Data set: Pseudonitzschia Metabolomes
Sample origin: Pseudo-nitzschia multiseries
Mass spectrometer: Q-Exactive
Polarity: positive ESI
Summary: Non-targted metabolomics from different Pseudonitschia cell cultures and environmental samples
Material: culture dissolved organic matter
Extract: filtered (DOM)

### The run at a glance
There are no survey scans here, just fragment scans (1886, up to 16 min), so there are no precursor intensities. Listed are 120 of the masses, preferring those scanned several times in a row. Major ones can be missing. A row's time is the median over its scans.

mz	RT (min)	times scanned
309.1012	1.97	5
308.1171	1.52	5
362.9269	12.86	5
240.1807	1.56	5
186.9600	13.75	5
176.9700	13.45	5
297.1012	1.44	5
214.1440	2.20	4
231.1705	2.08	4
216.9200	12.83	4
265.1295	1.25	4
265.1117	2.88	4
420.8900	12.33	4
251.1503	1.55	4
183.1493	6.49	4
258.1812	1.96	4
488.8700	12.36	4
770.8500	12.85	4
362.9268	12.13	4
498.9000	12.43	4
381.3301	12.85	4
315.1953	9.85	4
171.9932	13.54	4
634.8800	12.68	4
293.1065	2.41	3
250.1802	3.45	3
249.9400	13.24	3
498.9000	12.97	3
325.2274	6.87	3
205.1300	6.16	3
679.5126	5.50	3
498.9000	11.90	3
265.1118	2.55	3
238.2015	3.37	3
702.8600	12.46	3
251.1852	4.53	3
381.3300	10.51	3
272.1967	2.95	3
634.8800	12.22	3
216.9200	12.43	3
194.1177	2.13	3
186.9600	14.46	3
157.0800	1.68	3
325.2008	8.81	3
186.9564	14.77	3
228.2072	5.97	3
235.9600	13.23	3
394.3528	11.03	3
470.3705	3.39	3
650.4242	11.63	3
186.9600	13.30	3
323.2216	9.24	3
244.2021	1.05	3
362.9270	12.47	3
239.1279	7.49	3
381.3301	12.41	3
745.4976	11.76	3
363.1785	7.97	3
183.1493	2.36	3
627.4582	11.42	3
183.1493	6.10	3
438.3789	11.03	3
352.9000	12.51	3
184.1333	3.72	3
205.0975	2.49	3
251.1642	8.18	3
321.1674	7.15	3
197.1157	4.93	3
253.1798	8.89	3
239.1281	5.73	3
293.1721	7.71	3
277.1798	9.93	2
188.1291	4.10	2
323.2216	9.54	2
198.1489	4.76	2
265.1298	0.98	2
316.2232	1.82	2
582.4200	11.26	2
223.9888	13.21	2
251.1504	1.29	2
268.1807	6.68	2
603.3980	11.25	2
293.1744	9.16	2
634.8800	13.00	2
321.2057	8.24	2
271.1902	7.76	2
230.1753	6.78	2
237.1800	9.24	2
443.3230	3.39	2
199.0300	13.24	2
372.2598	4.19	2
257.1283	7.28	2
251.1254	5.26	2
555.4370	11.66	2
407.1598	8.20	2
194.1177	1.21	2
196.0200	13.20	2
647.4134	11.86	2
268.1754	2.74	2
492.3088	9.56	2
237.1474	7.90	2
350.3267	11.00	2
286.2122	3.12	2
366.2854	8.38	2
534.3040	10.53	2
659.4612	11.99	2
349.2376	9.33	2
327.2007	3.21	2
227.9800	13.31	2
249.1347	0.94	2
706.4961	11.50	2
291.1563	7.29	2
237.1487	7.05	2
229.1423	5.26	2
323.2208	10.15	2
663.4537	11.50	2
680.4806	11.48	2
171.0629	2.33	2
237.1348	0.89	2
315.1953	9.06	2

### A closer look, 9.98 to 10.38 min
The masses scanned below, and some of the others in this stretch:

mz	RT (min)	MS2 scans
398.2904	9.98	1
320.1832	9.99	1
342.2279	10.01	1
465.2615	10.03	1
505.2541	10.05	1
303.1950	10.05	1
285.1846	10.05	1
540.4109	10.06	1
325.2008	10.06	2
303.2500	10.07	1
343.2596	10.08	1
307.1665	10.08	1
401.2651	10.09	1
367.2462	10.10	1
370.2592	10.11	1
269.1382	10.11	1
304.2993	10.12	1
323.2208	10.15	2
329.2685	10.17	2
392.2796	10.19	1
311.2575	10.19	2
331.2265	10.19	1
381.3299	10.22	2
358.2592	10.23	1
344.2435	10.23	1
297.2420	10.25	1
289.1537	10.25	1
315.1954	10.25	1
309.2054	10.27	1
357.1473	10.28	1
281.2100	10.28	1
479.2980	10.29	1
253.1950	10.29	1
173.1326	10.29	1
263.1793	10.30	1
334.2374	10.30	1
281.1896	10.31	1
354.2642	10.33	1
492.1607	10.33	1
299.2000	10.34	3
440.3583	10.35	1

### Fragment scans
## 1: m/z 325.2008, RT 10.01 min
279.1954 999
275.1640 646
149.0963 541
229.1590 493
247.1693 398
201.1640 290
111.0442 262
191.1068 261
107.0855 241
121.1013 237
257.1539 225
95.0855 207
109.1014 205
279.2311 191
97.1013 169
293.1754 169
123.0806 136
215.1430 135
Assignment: Composition C18H29O5+; not identified further.
Fragment ions:
  m/z 95.0855 C7H11+
  m/z 97.1013 C7H13+
  m/z 107.0855 C8H11+
  m/z 109.1014 C8H13+
  m/z 111.0442 C6H7O2+
  m/z 121.1013 C9H13+
  m/z 123.0806 C8H11O+
  m/z 149.0963 C10H13O+
  m/z 191.1068 C12H15O2+
  m/z 201.1640 C15H21+
  m/z 215.1430 C15H19O+
  m/z 229.1590 C16H21O+
  m/z 247.1693 C16H23O2+ (C2H6O3 lost)
  m/z 257.1539 C17H21O2+
  m/z 275.1640 C17H23O3+
  m/z 279.1954 C17H27O3+ (CH2O2 lost)
  m/z 293.1754 C17H25O4+ (CH4O lost)

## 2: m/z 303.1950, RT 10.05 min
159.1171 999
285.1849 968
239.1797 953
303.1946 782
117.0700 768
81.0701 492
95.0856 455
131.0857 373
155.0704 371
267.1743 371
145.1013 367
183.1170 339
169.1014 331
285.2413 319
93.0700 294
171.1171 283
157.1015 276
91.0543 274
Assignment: Level 3: related to the [M+H-H2O]+ ion of Gitoxigenin, CC12CCC(O)CC1CCC1C2CCC2(C)C(C3=CC(=O)OC3)C(O)CC12O, with -C4H6O (-70.0419 Da). Ion formula C19H27O3+. The formula is firmer than the structure.
Fragment ions:
  m/z 81.0701 C6H9+
  m/z 91.0543 C7H7+
  m/z 93.0700 C7H9+
  m/z 95.0856 C7H11+
  m/z 117.0700 C9H9+
  m/z 131.0857 C10H11+
  m/z 145.1013 C11H13+
  m/z 157.1015 C12H13+
  m/z 159.1171 C12H15+
  m/z 169.1014 C13H13+
  m/z 171.1171 C13H15+
  m/z 183.1170 C14H15+
  m/z 239.1797 C18H23+ (CH2O2 + H2O lost)
  m/z 267.1743 C19H23O+ (2 H2O lost)
  m/z 285.1849 C19H25O2+ (H2O lost)
  m/z 303.1946 C19H27O3+ precursor

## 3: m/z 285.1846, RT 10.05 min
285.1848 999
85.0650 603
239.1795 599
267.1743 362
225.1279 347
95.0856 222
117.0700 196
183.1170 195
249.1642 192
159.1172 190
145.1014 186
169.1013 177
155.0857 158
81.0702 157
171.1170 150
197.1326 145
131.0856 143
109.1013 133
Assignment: Composition C19H25O2+; not identified further.
Fragment ions:
  m/z 81.0702 C6H9+
  m/z 85.0650 C5H9O+
  m/z 95.0856 C7H11+
  m/z 109.1013 C8H13+
  m/z 117.0700 C9H9+
  m/z 131.0856 C10H11+
  m/z 145.1014 C11H13+
  m/z 155.0857 C12H11+
  m/z 159.1172 C12H15+
  m/z 169.1013 C13H13+
  m/z 171.1170 C13H15+
  m/z 183.1170 C14H15+
  m/z 197.1326 C15H17+ (C4H8O2 lost)
  m/z 225.1279 C16H17O+ (C3H8O lost)
  m/z 239.1795 C18H23+ (CH2O2 lost)
  m/z 249.1642 C19H21+ (2 H2O lost)
  m/z 267.1743 C19H23O+ (H2O lost)
  m/z 285.1848 C19H25O2+ precursor

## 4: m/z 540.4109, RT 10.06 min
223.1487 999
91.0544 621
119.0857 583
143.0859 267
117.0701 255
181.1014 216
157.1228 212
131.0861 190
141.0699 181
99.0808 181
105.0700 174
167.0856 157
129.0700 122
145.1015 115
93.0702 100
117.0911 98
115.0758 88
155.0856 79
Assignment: Ion C27H58NO9+, likely [M+NH4]+ of C27H54O9; structure open. This scan alone may not settle the call.
Fragment ions:
  m/z 91.0544 C7H7+
  m/z 93.0702 C7H9+
  m/z 99.0808 C6H11O+
  m/z 105.0700 C8H9+
  m/z 115.0758 C6H11O2+
  m/z 117.0701 C9H9+
  m/z 117.0911 C6H13O2+
  m/z 119.0857 C9H11+
  m/z 129.0700 C10H9+
  m/z 131.0861 C10H11+
  m/z 141.0699 C11H9+
  m/z 143.0859 C11H11+
  m/z 145.1015 C11H13+
  m/z 155.0856 C12H11+
  m/z 157.1228 C9H17O2+
  m/z 167.0856 C13H11+
  m/z 181.1014 C14H13+
  m/z 223.1487 C17H19+
Ranked candidates for C27H54O9 [M+NH4]+:
  C=CCOCC(C)OCC(C)OCC(C)OCC(C)OCC(C)OCC(C)OCC(C)OCC(C)O (in silico) 0.10
  other 0.90

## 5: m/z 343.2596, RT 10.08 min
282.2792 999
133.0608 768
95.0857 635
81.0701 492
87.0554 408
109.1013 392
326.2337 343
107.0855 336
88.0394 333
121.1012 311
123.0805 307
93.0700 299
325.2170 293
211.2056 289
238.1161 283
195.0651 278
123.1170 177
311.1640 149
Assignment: Ion formula probably C18H35N2O4+.
Fragment ions:
  m/z 81.0701 C6H9+
  m/z 87.0554 C3H7N2O+
  m/z 88.0394 C3H6NO2+
  m/z 93.0700 C7H9+
  m/z 95.0857 C7H11+
  m/z 107.0855 C8H11+
  m/z 109.1013 C8H13+
  m/z 121.1012 C9H13+
  m/z 123.0805 C8H11O+
  m/z 123.1170 C9H15+
  m/z 133.0608 C4H9N2O3+
  m/z 211.2056 C14H27O+
  m/z 326.2337 C18H32NO4+ (NH3 lost)

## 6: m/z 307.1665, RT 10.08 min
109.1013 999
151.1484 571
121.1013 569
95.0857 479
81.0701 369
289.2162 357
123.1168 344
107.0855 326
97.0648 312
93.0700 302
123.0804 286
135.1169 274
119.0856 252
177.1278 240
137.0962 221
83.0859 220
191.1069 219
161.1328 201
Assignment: Composition C19H24NaO2+; not identified further. Another ion of the same compound would help confirm this.
Fragment ions:
  m/z 81.0701 C6H9+
  m/z 83.0859 C6H11+
  m/z 93.0700 C7H9+
  m/z 95.0857 C7H11+
  m/z 97.0648 C6H9O+
  m/z 107.0855 C8H11+
  m/z 109.1013 C8H13+
  m/z 119.0856 C9H11+
  m/z 121.1013 C9H13+
  m/z 123.0804 C8H11O+
  m/z 123.1168 C9H15+
  m/z 135.1169 C10H15+
  m/z 137.0962 C9H13O+
  m/z 151.1484 C11H19+
  m/z 161.1328 C12H17+
  m/z 177.1278 C12H17O+
  m/z 191.1069 C12H15O2+

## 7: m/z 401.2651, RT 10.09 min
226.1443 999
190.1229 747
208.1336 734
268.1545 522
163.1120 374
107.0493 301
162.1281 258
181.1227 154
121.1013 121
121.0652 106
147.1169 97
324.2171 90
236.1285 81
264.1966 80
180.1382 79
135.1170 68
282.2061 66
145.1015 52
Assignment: Ion formula probably C20H37N2O6+.
Fragment ions:
  m/z 107.0493 C7H7O+
  m/z 121.0652 C8H9O+
  m/z 121.1013 C9H13+
  m/z 135.1170 C10H15+
  m/z 145.1015 C11H13+
  m/z 147.1169 C11H15+
  m/z 162.1281 C11H16N+
  m/z 163.1120 C11H15O+
  m/z 180.1382 C11H18NO+
  m/z 181.1227 C11H17O2+
  m/z 190.1229 C12H16NO+
  m/z 208.1336 C12H18NO2+
  m/z 226.1443 C12H20NO3+
  m/z 264.1966 C16H26NO2+
  m/z 268.1545 C14H22NO4+
  m/z 282.2061 C16H28NO3+
  m/z 324.2171 C18H30NO4+ (C2H7NO2 lost)

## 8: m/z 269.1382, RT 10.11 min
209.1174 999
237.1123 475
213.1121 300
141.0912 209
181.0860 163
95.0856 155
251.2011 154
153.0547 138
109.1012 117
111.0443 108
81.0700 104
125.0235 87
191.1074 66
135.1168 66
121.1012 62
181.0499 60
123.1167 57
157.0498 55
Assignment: Ion C14H21O5+, likely [M+H]+ of C14H20O5; structure open.
Fragment ions:
  m/z 81.0700 C6H9+
  m/z 95.0856 C7H11+
  m/z 109.1012 C8H13+
  m/z 111.0443 C6H7O2+
  m/z 121.1012 C9H13+
  m/z 123.1167 C9H15+
  m/z 125.0235 C6H5O3+
  m/z 135.1168 C10H15+
  m/z 141.0912 C8H13O2+
  m/z 153.0547 C8H9O3+
  m/z 157.0498 C7H9O4+
  m/z 181.0499 C9H9O4+ (C5H12O lost)
  m/z 181.0860 C10H13O3+ (C4H8O2 lost)
  m/z 191.1074 C12H15O2+ (C2H6O3 lost)
  m/z 209.1174 C12H17O3+ (C2H4O2 lost)
  m/z 213.1121 C11H17O4+ (C3H4O lost)
  m/z 237.1123 C13H17O4+ (CH4O lost)

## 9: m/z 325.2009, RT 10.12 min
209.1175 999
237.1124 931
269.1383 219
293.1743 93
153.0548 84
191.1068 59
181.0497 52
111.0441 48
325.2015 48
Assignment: Ion C18H29O5+, likely [M+H]+ of C18H28O5; structure open.
Fragment ions:
  m/z 111.0441 C6H7O2+
  m/z 153.0548 C8H9O3+
  m/z 181.0497 C9H9O4+
  m/z 191.1068 C12H15O2+
  m/z 209.1175 C12H17O3+
  m/z 237.1124 C13H17O4+ (C5H12O lost)
  m/z 269.1383 C14H21O5+ (C4H8 lost)
  m/z 293.1743 C17H25O4+ (CH4O lost)
  m/z 325.2015 C18H29O5+ precursor

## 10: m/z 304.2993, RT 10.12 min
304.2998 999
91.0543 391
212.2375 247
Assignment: Composition C21H38N+; not identified further. Class: Benzene and substituted derivatives.
Fragment ions:
  m/z 91.0543 C7H7+
  m/z 212.2375 C14H30N+ (C7H8 lost)
  m/z 304.2998 C21H38N+ precursor

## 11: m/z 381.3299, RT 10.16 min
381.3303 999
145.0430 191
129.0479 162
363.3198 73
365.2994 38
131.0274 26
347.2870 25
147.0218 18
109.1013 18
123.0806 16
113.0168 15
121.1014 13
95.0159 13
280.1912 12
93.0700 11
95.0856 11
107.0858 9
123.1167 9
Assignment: Neutral losses: H2O to 363.3198. Fragments with one fitting formula: 123.0806 C8H11O+, 121.1014 C9H13+, 109.1013 C8H13+, 95.0856 C7H11+, 93.0700 C7H9+. No confident formula. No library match.

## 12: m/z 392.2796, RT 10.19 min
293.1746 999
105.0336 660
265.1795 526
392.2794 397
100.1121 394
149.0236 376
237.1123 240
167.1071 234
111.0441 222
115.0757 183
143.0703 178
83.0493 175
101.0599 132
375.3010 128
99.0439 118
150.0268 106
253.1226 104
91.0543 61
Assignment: Ion formula probably C23H38NO4+.
Fragment ions:
  m/z 83.0493 C5H7O+
  m/z 91.0543 C7H7+
  m/z 99.0439 C5H7O2+
  m/z 100.1121 C6H14N+
  m/z 101.0599 C5H9O2+
  m/z 105.0336 C7H5O+
  m/z 111.0441 C6H7O2+
  m/z 115.0757 C6H11O2+
  m/z 143.0703 C7H11O3+
  m/z 149.0236 C8H5O3+
  m/z 167.1071 C10H15O2+
  m/z 237.1123 C13H17O4+
  m/z 265.1795 C16H25O3+
  m/z 293.1746 C17H25O4+ (C6H13N lost)
  m/z 392.2794 C23H38NO4+ precursor

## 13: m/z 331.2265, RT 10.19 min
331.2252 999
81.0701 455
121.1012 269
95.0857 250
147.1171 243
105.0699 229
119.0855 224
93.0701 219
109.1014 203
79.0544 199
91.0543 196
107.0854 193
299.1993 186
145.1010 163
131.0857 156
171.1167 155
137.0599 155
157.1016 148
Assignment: Composition C21H31O3+; not identified further.
Fragment ions:
  m/z 79.0544 C6H7+
  m/z 81.0701 C6H9+
  m/z 91.0543 C7H7+
  m/z 93.0701 C7H9+
  m/z 95.0857 C7H11+
  m/z 105.0699 C8H9+
  m/z 107.0854 C8H11+
  m/z 109.1014 C8H13+
  m/z 119.0855 C9H11+
  m/z 121.1012 C9H13+
  m/z 131.0857 C10H11+
  m/z 137.0599 C8H9O2+
  m/z 145.1010 C11H13+
  m/z 147.1171 C11H15+
  m/z 157.1016 C12H13+
  m/z 171.1167 C13H15+
  m/z 331.2252 C21H31O3+ precursor

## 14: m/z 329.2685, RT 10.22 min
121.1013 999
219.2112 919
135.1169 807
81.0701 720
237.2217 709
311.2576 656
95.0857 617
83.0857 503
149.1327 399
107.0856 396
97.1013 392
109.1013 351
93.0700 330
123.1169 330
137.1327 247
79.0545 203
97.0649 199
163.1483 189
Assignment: Ion C19H37O4+, likely [M+H]+ of C19H36O4; structure open. Class: Glycerolipids.
Fragment ions:
  m/z 79.0545 C6H7+
  m/z 81.0701 C6H9+
  m/z 83.0857 C6H11+
  m/z 93.0700 C7H9+
  m/z 95.0857 C7H11+
  m/z 97.0649 C6H9O+
  m/z 97.1013 C7H13+
  m/z 107.0856 C8H11+
  m/z 109.1013 C8H13+
  m/z 121.1013 C9H13+
  m/z 123.1169 C9H15+
  m/z 135.1169 C10H15+
  m/z 137.1327 C10H17+
  m/z 149.1327 C11H17+
  m/z 163.1483 C12H19+
  m/z 219.2112 C16H27+
  m/z 237.2217 C16H29O+ (C3H8O3 lost)
  m/z 311.2576 C19H35O3+ (H2O lost)

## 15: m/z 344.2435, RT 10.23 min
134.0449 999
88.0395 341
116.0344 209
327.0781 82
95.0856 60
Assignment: Tentatively N-Myristoyl Aspartic acid, CCCCCCCCCCCCCC(=O)NC(CC(=O)O)C(=O)O or a related isomer (C18H33NO5, [M+H]+). Class: Carboxylic acids and derivatives.
Fragment ions:
  m/z 88.0395 C3H6NO2+
  m/z 95.0856 C7H11+
  m/z 116.0344 C4H6NO3+
  m/z 134.0449 C4H8NO4+

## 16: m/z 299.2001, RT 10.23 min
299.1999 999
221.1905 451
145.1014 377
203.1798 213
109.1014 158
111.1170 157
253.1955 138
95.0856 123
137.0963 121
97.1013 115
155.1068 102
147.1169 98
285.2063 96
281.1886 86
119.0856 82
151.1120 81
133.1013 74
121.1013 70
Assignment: Ion formula probably C20H27O2+.
Fragment ions:
  m/z 95.0856 C7H11+
  m/z 97.1013 C7H13+
  m/z 109.1014 C8H13+
  m/z 111.1170 C8H15+
  m/z 119.0856 C9H11+
  m/z 121.1013 C9H13+
  m/z 133.1013 C10H13+
  m/z 137.0963 C9H13O+
  m/z 145.1014 C11H13+
  m/z 147.1169 C11H15+
  m/z 151.1120 C10H15O+
  m/z 155.1068 C9H15O2+
  m/z 203.1798 C15H23+ (C5H4O2 lost)
  m/z 253.1955 C19H25+ (CH2O2 lost)
  m/z 299.1999 C20H27O2+ precursor

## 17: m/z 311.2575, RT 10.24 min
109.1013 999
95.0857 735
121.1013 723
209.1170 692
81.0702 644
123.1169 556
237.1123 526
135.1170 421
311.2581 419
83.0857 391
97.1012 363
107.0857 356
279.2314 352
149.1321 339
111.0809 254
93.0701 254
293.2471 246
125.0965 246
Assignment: Comes out with scan 14, and together they fit one molecule, C19H36O4, as [M+H]+ there and [M+H-H2O]+ here. That would make the ion C19H35O3+.
Fragment ions:
  m/z 81.0702 C6H9+
  m/z 83.0857 C6H11+
  m/z 93.0701 C7H9+
  m/z 95.0857 C7H11+
  m/z 97.1012 C7H13+
  m/z 107.0857 C8H11+
  m/z 109.1013 C8H13+
  m/z 111.0809 C7H11O+
  m/z 121.1013 C9H13+
  m/z 123.1169 C9H15+
  m/z 125.0965 C8H13O+
  m/z 135.1170 C10H15+
  m/z 149.1321 C11H17+
  m/z 293.2471 C19H33O2+ (H2O lost)
  m/z 311.2581 C19H35O3+ precursor

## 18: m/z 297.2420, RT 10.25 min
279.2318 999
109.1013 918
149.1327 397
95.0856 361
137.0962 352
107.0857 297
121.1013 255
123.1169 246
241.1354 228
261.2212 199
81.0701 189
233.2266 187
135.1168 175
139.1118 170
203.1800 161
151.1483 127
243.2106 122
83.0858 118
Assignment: Composition C18H33O3+; not identified further.
Fragment ions:
  m/z 81.0701 C6H9+
  m/z 83.0858 C6H11+
  m/z 95.0856 C7H11+
  m/z 107.0857 C8H11+
  m/z 109.1013 C8H13+
  m/z 121.1013 C9H13+
  m/z 123.1169 C9H15+
  m/z 135.1168 C10H15+
  m/z 137.0962 C9H13O+
  m/z 139.1118 C9H15O+
  m/z 149.1327 C11H17+
  m/z 151.1483 C11H19+
  m/z 203.1800 C15H23+
  m/z 233.2266 C17H29+ (CH2O2 + H2O lost)
  m/z 243.2106 C18H27+ (3 H2O lost)
  m/z 261.2212 C18H29O+ (2 H2O lost)
  m/z 279.2318 C18H31O2+ (H2O lost)

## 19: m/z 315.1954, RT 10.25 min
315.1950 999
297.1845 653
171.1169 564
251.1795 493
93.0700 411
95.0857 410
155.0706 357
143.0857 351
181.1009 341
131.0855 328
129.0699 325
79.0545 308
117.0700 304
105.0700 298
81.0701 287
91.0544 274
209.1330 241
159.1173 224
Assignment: Neutral losses: H2O to 297.1845, CH2O2 + H2O to 251.1795. Fragments with one fitting formula: 171.1169 C13H15+, 159.1173 C12H15+, 155.0706 C8H11O3+, 143.0857 C11H11+, 131.0855 C10H11+, 129.0699 C10H9+, 117.0700 C9H9+, 105.0700 C8H9+, 95.0857 C7H11+, 93.0700 C7H9+, 91.0544 C7H7+, 81.0701 C6H9+, 79.0545 C6H7+. Possible markers: 91.0544 (benzyl or tropylium). No confident formula. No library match.

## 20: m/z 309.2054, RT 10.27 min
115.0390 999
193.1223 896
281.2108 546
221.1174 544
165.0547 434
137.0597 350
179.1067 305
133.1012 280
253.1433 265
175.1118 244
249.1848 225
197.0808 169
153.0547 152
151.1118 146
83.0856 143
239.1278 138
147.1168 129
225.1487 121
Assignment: Composition C18H29O4+; not identified further.
Fragment ions:
  m/z 83.0856 C6H11+
  m/z 115.0390 C5H7O3+
  m/z 133.1012 C10H13+
  m/z 137.0597 C8H9O2+
  m/z 147.1168 C11H15+
  m/z 151.1118 C10H15O+
  m/z 153.0547 C8H9O3+
  m/z 165.0547 C9H9O3+
  m/z 175.1118 C12H15O+
  m/z 179.1067 C11H15O2+
  m/z 193.1223 C12H17O2+
  m/z 197.0808 C10H13O4+
  m/z 221.1174 C13H17O3+ (C5H12O lost)
  m/z 225.1487 C13H21O3+ (C5H8O lost)
  m/z 239.1278 C13H19O4+ (C5H10 lost)
  m/z 249.1848 C16H25O2+ (C2H4O2 lost)
  m/z 253.1433 C14H21O4+ (C4H8 lost)
  m/z 281.2108 C17H29O3+ (CO lost)

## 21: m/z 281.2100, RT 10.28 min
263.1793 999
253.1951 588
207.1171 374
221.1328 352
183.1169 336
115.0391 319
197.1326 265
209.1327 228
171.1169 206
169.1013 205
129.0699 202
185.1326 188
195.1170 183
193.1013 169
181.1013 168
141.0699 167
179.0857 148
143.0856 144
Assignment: Ion formula probably C17H29O3+. This scan alone may not settle the call. Some main peaks are unassigned, so the spectrum may be mixed.

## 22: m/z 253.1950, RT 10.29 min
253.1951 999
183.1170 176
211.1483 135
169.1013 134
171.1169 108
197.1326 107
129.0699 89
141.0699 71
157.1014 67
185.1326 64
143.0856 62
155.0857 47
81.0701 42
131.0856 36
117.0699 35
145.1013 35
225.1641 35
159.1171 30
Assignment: Composition C19H25+; not identified further.
Fragment ions:
  m/z 81.0701 C6H9+
  m/z 117.0699 C9H9+
  m/z 129.0699 C10H9+
  m/z 131.0856 C10H11+
  m/z 141.0699 C11H9+
  m/z 143.0856 C11H11+
  m/z 145.1013 C11H13+
  m/z 155.0857 C12H11+ (C7H14 lost)
  m/z 157.1014 C12H13+ (C7H12 lost)
  m/z 159.1171 C12H15+ (C7H10 lost)
  m/z 169.1013 C13H13+ (C6H12 lost)
  m/z 171.1169 C13H15+ (C6H10 lost)
  m/z 183.1170 C14H15+ (C5H10 lost)
  m/z 185.1326 C14H17+ (C5H8 lost)
  m/z 197.1326 C15H17+ (C4H8 lost)
  m/z 211.1483 C16H19+ (C3H6 lost)
  m/z 225.1641 C17H21+ (C2H4 lost)
  m/z 253.1951 C19H25+ precursor

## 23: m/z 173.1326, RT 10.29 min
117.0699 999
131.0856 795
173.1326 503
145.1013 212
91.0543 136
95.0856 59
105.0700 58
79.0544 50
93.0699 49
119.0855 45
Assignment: Composition C13H17+; not identified further.
Fragment ions:
  m/z 79.0544 C6H7+ (C7H10 lost)
  m/z 91.0543 C7H7+ (C6H10 lost)
  m/z 93.0699 C7H9+ (C6H8 lost)
  m/z 95.0856 C7H11+ (C6H6 lost)
  m/z 105.0700 C8H9+ (C5H8 lost)
  m/z 117.0699 C9H9+ (C4H8 lost)
  m/z 119.0855 C9H11+ (C4H6 lost)
  m/z 131.0856 C10H11+ (C3H6 lost)
  m/z 145.1013 C11H13+ (C2H4 lost)
  m/z 173.1326 C13H17+ precursor

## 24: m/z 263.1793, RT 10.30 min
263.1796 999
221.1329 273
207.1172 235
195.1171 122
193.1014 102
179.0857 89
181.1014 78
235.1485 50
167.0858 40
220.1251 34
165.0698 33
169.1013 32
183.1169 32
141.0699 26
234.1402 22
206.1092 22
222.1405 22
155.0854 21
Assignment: Ion formula probably C20H23+.
Fragment ions:
  m/z 141.0699 C11H9+
  m/z 155.0854 C12H11+
  m/z 165.0698 C13H9+ (C7H14 lost)
  m/z 167.0858 C13H11+ (C7H12 lost)
  m/z 169.1013 C13H13+ (C7H10 lost)
  m/z 179.0857 C14H11+ (C6H12 lost)
  m/z 181.1014 C14H13+ (C6H10 lost)
  m/z 183.1169 C14H15+ (C6H8 lost)
  m/z 193.1014 C15H13+ (C5H10 lost)
  m/z 195.1171 C15H15+ (C5H8 lost)
  m/z 207.1172 C16H15+ (C4H8 lost)
  m/z 220.1251 C17H16+•
  m/z 221.1329 C17H17+ (C3H6 lost)
  m/z 235.1485 C18H19+ (C2H4 lost)
  m/z 263.1796 C20H23+ precursor

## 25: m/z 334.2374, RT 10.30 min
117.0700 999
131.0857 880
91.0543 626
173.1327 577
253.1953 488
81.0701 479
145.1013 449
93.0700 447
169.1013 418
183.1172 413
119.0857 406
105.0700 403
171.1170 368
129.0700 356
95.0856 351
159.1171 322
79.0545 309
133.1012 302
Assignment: Composition C20H32NO3+; not identified further.
Fragment ions:
  m/z 79.0545 C6H7+
  m/z 81.0701 C6H9+
  m/z 91.0543 C7H7+
  m/z 93.0700 C7H9+
  m/z 95.0856 C7H11+
  m/z 105.0700 C8H9+
  m/z 117.0700 C9H9+
  m/z 119.0857 C9H11+
  m/z 129.0700 C10H9+
  m/z 131.0857 C10H11+
  m/z 133.1012 C10H13+
  m/z 145.1013 C11H13+
  m/z 159.1171 C12H15+
  m/z 169.1013 C13H13+
  m/z 171.1170 C13H15+
  m/z 173.1327 C13H17+
  m/z 183.1172 C14H15+
  m/z 253.1953 C19H25+

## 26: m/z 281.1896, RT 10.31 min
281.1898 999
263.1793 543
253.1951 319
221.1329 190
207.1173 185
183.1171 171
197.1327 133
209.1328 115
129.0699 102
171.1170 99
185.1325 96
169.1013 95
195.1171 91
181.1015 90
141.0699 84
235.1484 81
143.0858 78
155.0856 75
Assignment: Composition C20H25O+; not identified further.
Fragment ions:
  m/z 129.0699 C10H9+
  m/z 141.0699 C11H9+
  m/z 143.0858 C11H11+
  m/z 155.0856 C12H11+
  m/z 169.1013 C13H13+
  m/z 171.1170 C13H15+
  m/z 181.1015 C14H13+
  m/z 183.1171 C14H15+ (C6H10O lost)
  m/z 185.1325 C14H17+ (C6H8O lost)
  m/z 195.1171 C15H15+ (C5H10O lost)
  m/z 197.1327 C15H17+ (C5H8O lost)
  m/z 207.1173 C16H15+ (C4H10O lost)
  m/z 209.1328 C16H17+ (C4H8O lost)
  m/z 221.1329 C17H17+ (C3H8O lost)
  m/z 235.1484 C18H19+ (C2H6O lost)
  m/z 253.1951 C19H25+ (CO lost)
  m/z 263.1793 C20H23+ (H2O lost)
  m/z 281.1898 C20H25O+ precursor

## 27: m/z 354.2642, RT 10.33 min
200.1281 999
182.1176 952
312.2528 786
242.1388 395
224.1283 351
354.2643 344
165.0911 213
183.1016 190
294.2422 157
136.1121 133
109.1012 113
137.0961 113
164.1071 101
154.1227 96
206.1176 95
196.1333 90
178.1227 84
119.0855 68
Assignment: Composition C20H36NO4+; not identified further.
Fragment ions:
  m/z 109.1012 C8H13+
  m/z 119.0855 C9H11+
  m/z 136.1121 C9H14N+
  m/z 137.0961 C9H13O+
  m/z 154.1227 C9H16NO+
  m/z 164.1071 C10H14NO+
  m/z 165.0911 C10H13O2+
  m/z 178.1227 C11H16NO+
  m/z 182.1176 C10H16NO2+
  m/z 183.1016 C10H15O3+
  m/z 196.1333 C11H18NO2+
  m/z 200.1281 C10H18NO3+
  m/z 224.1283 C12H18NO3+
  m/z 242.1388 C12H20NO4+
  m/z 294.2422 C18H32NO2+ (C2H4O2 lost)
  m/z 312.2528 C18H34NO3+ (C2H2O lost)
  m/z 354.2643 C20H36NO4+ precursor

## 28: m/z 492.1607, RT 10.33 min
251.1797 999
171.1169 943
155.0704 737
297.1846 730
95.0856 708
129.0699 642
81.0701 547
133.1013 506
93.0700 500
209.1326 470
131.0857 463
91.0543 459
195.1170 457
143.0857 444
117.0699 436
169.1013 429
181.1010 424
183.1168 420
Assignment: Fragments with one fitting formula: 171.1169 C13H15+, 169.1013 C13H13+, 155.0704 C8H11O3+, 143.0857 C11H11+, 133.1013 C10H13+, 131.0857 C10H11+, 129.0699 C10H9+, 117.0699 C9H9+, 95.0856 C7H11+, 93.0700 C7H9+, 91.0543 C7H7+, 81.0701 C6H9+. Possible markers: 91.0543 (benzyl or tropylium). No confident formula. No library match.

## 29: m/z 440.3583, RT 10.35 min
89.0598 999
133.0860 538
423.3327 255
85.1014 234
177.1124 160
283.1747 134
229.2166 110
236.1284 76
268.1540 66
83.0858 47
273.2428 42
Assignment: Ion C22H50NO7+, likely [M+NH4]+ of C22H46O7; structure open. Class: Organooxygen compounds.
Fragment ions:
  m/z 83.0858 C6H11+
  m/z 85.1014 C6H13+
  m/z 89.0598 C4H9O2+
  m/z 133.0860 C6H13O3+
  m/z 177.1124 C8H17O4+
  m/z 229.2166 C14H29O2+
  m/z 283.1747 C12H27O7+
  m/z 423.3327 C22H47O7+ (NH3 lost)
Ranked candidates for C22H46O7 [M+NH4]+:
  CCCCCCCCCCOCCOCCOCCOCCOCCOCCO 0.45
  CC(C)CCCCCCCOCCOCCOCCOCCOCCOCCO 0.06
  other 0.49

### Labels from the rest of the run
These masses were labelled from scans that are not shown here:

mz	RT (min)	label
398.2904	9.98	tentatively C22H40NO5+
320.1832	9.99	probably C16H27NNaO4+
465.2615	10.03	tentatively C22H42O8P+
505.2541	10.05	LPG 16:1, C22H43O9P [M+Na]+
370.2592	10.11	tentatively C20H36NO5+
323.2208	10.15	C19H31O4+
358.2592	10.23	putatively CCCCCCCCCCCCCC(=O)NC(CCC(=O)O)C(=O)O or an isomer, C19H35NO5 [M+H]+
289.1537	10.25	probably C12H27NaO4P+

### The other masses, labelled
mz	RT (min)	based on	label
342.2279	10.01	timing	probably [M+NH4]+ of the molecule that gives 325.2008 (C18H28O5)
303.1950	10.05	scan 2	C19H27O3+
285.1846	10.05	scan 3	C19H25O2+
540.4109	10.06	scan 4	probably C27H54O9 [M+NH4]+
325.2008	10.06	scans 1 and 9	probably C18H28O5 [M+H]+
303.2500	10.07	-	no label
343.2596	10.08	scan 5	tentatively C18H35N2O4+
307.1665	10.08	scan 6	probably C19H24NaO2+
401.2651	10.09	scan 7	tentatively C20H37N2O6+
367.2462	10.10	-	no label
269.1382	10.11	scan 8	probably C14H20O5 [M+H]+
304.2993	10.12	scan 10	C21H38N+
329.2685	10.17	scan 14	probably C19H36O4 [M+H]+
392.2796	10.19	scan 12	tentatively C23H38NO4+
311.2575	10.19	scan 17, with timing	probably [M+H-H2O]+ of the molecule that gives 329.2685 (C19H36O4)
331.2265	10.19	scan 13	C21H31O3+
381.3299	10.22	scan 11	no label
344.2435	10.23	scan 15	tentatively N-Myristoyl Aspartic acid or an isomer, C18H33NO5 [M+H]+
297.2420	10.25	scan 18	C18H33O3+
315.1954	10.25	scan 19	no label
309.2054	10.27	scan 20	C18H29O4+
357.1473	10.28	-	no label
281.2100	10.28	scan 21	tentatively C17H29O3+ (the spectrum may be mixed)
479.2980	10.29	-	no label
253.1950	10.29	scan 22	C19H25+
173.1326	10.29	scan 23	C13H17+
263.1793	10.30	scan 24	tentatively C20H23+
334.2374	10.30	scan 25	C20H32NO3+
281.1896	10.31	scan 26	C20H25O+
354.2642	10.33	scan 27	C20H36NO4+
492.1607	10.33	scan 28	no label
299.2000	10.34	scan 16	tentatively C20H27O2+
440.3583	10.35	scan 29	probably C22H46O7 [M+NH4]+

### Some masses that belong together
- At 10.06 min, 2 masses probably come from one molecule, C18H28O5: 325.2008 [M+H]+ and 342.2279 [M+NH4]+.
- At 10.17 min, 2 masses probably come from one molecule, C19H36O4: 329.2685 [M+H]+ and 311.2575 [M+H-H2O]+.